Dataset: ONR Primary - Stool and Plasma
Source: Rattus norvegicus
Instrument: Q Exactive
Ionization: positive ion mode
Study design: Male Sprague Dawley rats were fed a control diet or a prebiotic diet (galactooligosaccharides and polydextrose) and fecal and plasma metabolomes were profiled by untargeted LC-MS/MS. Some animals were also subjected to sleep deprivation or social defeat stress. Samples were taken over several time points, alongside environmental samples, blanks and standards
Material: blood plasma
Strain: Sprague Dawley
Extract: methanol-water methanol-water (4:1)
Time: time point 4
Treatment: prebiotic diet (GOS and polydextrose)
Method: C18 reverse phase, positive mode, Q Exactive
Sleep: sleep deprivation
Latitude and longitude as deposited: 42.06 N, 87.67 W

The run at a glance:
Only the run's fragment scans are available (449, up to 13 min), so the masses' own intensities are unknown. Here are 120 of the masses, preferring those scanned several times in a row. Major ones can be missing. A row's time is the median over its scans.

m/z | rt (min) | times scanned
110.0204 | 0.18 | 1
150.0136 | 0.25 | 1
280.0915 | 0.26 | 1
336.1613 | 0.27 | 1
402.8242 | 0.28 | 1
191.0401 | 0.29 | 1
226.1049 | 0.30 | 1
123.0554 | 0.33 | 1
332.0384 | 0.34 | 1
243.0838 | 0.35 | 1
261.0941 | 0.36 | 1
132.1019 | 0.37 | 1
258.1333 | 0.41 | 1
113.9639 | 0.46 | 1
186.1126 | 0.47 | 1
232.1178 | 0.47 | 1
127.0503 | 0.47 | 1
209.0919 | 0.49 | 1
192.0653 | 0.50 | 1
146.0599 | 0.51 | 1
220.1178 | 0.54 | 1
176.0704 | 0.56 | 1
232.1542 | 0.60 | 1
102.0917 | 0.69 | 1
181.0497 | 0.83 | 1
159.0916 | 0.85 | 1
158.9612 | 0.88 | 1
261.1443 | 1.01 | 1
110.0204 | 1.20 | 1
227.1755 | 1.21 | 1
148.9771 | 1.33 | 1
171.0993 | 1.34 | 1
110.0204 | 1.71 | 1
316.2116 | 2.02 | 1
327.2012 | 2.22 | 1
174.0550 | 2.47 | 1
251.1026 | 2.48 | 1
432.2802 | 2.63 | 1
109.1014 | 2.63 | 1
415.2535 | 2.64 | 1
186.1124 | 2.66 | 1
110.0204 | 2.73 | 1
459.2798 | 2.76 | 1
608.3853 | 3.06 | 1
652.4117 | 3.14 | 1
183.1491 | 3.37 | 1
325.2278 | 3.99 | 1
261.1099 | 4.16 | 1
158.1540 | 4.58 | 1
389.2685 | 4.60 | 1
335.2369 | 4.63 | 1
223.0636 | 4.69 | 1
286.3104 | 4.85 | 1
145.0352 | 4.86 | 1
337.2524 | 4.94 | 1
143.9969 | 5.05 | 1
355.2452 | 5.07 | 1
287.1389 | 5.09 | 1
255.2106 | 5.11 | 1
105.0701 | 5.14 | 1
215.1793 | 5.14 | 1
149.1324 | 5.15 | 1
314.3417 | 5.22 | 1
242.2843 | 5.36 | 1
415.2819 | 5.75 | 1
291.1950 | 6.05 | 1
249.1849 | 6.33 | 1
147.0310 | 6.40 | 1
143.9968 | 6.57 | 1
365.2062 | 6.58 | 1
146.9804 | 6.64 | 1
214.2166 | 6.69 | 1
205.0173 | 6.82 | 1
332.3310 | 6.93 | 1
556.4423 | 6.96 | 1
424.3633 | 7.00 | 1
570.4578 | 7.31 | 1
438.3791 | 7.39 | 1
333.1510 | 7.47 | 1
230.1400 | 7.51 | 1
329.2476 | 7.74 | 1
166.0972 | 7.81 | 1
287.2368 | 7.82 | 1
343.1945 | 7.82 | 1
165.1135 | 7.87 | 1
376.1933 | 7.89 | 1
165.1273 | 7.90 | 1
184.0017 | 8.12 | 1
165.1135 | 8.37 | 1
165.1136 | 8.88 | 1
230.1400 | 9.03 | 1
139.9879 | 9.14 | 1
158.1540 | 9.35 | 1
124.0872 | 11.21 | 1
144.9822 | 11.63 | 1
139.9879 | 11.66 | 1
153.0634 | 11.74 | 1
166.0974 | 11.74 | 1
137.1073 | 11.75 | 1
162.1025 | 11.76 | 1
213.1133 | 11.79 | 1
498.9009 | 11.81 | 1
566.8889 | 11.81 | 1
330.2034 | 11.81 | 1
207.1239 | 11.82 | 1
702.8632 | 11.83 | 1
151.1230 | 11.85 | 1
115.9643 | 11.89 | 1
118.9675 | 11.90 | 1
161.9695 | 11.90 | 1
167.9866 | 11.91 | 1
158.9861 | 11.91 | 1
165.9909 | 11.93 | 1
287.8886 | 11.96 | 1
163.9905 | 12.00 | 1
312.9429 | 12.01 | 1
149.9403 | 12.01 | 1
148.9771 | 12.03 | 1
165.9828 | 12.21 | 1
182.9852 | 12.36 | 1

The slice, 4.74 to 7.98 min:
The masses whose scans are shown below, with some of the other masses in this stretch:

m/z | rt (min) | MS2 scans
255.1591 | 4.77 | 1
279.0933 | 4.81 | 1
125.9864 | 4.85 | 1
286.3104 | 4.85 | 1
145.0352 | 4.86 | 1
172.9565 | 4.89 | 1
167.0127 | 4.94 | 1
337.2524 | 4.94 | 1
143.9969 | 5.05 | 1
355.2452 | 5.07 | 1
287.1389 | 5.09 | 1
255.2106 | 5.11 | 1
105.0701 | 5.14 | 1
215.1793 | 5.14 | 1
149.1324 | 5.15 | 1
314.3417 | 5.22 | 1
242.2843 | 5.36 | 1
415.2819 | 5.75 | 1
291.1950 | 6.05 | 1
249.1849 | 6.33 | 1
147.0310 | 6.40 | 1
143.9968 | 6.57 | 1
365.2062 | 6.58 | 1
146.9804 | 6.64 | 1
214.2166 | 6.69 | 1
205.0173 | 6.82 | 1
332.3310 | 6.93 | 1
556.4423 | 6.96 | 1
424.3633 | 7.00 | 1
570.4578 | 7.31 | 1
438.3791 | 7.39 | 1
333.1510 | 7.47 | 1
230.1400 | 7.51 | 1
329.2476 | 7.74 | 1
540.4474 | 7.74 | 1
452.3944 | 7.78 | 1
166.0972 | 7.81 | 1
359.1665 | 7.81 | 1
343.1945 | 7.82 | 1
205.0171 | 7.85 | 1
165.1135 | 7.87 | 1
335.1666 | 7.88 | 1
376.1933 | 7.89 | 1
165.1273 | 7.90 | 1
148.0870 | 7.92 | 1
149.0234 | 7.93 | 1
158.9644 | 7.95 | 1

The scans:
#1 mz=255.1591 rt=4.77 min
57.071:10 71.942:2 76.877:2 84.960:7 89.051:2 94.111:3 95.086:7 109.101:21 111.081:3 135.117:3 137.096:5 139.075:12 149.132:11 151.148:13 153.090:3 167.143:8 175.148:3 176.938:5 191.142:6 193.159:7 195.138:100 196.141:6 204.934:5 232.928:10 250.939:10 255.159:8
Likely formula C14H22O4 ([M+H]+, ion C14H23O4+). Estimated probability 0.90.
Peak assignments:
m/z 255.159 C14H23O4+ (precursor)
m/z 195.138 C12H19O2+ (C2H4O2 lost)
m/z 193.159 C13H21O+ (CH2O3 lost)
m/z 167.143 C11H19O+ (C3H4O3 lost)
m/z 151.148 C11H19+ (C3H4O4 lost)
m/z 149.132 C11H17+ (C3H6O4 lost)
m/z 139.075 C8H11O2+ (C6H12O2 lost)
m/z 137.096 C9H13O+ (C5H10O3 lost)
m/z 109.101 C8H13+ (C6H10O4 lost)
m/z 95.086 C7H11+ (C7H12O4 lost)
m/z 57.071 C4H9+ (C10H14O4 lost)

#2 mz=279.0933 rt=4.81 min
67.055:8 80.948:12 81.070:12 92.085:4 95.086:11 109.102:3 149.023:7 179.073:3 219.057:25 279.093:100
Composition C18H16OP+; not identified further.

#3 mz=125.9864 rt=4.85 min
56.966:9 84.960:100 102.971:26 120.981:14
Likely calcium adduct ion: CaC3H4NO2+. Estimated probability 0.65.

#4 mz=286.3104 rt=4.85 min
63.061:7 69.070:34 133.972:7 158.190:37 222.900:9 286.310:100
Likely formula C18H39NO ([M+H]+, ion C18H40NO+). Estimated probability 0.70.
Peak assignments:
m/z 286.310 C18H40NO+ (precursor)
m/z 158.190 C10H24N+ (C8H16O lost)
m/z 69.070 C5H9+

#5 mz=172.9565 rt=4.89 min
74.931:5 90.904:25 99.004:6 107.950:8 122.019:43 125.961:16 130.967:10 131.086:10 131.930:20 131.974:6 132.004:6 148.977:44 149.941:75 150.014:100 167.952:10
Reads as inorganic or metal-containing ion. Estimated probability 0.80.

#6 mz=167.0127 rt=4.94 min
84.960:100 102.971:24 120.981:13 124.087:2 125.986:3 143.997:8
Reads as inorganic or metal-containing ion. Estimated probability 0.80.

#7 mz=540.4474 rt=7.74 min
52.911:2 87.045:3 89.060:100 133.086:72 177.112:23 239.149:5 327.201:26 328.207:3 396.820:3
Tentatively CCCCCCCCCCCCCCOCCOCCOCCOCCOCCOCCOCCO or a related isomer (C28H58O8, [M+NH4]+). Estimated probability 0.60.
Peak assignments:
m/z 327.201 C14H31O8+
m/z 239.149 C10H23O6+

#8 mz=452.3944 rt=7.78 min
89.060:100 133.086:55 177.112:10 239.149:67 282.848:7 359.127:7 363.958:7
Likely CCCCCCCCCCCCCCOCCOCCOCCOCCOCCO or a close isomer (C24H50O6, [M+NH4]+). Estimated probability 0.74.
Peak assignments:
m/z 239.149 C10H23O6+

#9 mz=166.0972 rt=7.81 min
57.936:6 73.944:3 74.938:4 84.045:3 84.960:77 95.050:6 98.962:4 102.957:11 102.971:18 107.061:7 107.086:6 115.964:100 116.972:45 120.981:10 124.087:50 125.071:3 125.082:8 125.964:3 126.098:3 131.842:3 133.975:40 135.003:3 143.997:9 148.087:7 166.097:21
Ion formula probably C8H12N3O+. Much of the strong signal is not assigned to this ion.

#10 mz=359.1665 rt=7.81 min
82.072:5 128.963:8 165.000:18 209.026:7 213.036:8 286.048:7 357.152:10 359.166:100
Likely iron adduct ion: FeC17H34NOCl+. A better scan would help confirm this. Estimated probability 0.72.

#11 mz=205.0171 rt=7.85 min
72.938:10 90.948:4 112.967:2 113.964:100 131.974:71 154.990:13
Reads as inorganic or metal-containing ion. Estimated probability 0.80.

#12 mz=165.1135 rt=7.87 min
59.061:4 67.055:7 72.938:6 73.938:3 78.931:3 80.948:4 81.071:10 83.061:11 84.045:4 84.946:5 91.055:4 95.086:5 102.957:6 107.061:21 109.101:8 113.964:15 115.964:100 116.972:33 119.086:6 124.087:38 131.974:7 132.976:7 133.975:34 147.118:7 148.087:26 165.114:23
Ion formula probably C8H13N4+. Much of the strong signal is not assigned to this ion.

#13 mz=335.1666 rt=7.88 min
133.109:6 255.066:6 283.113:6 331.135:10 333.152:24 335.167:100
Likely iron adduct ion: FeC18H31O2+. A better scan would help confirm this. Estimated probability 0.75.

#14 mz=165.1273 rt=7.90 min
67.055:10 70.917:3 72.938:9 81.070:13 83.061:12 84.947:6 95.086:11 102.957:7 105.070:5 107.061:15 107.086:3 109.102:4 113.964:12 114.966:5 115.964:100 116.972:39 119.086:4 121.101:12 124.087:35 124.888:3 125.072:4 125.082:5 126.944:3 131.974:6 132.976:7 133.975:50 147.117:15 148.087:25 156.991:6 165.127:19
Ion formula probably C11H17O+. Much of the strong signal is not assigned to this ion.

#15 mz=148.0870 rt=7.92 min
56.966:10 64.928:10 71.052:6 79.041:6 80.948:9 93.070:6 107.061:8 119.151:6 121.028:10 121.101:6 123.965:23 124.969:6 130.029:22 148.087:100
Ion formula probably C8H10N3+.

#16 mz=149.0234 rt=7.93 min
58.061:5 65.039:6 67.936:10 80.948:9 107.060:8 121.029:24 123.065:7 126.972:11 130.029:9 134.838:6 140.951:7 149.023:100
Ion formula probably C8H5O3+.

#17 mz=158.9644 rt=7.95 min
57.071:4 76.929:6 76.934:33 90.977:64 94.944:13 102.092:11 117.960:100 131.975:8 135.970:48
Reads as salt cluster ion. Estimated probability 0.80.

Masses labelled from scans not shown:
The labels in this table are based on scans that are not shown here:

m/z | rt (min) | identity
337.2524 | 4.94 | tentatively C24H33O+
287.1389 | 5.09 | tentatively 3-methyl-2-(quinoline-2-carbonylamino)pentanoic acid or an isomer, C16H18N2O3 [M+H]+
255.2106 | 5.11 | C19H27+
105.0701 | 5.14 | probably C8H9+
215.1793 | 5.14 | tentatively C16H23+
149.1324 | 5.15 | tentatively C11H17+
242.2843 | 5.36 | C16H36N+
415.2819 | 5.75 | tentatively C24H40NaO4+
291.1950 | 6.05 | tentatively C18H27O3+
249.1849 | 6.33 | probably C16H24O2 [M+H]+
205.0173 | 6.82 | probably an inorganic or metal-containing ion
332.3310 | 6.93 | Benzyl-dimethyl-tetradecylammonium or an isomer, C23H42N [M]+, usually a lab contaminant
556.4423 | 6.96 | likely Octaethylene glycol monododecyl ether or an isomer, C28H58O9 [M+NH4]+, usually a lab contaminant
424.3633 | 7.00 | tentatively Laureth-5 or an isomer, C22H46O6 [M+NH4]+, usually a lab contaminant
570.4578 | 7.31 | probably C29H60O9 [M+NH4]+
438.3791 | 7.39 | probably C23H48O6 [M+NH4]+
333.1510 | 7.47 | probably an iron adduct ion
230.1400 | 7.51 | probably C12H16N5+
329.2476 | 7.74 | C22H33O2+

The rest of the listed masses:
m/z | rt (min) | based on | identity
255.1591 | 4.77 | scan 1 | probably C14H22O4 [M+H]+
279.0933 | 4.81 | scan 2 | probably C18H16OP+
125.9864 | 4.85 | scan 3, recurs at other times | probably a calcium adduct ion (perhaps background, or a peak's tail)
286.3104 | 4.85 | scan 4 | probably C18H39NO [M+H]+
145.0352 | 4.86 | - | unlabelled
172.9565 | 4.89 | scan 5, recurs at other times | probably an inorganic or metal-containing ion (perhaps background, or a peak's tail)
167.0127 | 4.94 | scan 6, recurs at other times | probably an inorganic or metal-containing ion (perhaps background, or a peak's tail)
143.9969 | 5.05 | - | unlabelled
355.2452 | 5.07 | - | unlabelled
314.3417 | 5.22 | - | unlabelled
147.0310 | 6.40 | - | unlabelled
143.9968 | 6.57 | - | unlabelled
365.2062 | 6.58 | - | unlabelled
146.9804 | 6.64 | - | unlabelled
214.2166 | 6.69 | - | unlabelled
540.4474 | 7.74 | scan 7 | tentatively CCCCCCCCCCCCCCOCCOCCOCCOCCOCCOCCOCCO or an isomer, C28H58O8 [M+NH4]+, usually a lab contaminant
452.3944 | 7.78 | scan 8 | likely CCCCCCCCCCCCCCOCCOCCOCCOCCOCCO or an isomer, C24H50O6 [M+NH4]+, usually a lab contaminant
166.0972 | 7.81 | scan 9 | tentatively C8H12N3O+ (the spectrum may be mixed)
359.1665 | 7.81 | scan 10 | probably an iron adduct ion
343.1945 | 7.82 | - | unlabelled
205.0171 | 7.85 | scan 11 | probably an inorganic or metal-containing ion
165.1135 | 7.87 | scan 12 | tentatively C8H13N4+ (the spectrum may be mixed)
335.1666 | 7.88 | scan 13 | probably an iron adduct ion
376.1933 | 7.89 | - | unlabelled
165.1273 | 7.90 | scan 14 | tentatively C11H17O+ (the spectrum may be mixed)
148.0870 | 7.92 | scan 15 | tentatively C8H10N3+
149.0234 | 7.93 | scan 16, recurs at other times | tentatively C8H5O3+ (perhaps background, or a peak's tail)
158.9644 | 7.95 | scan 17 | probably a salt cluster ion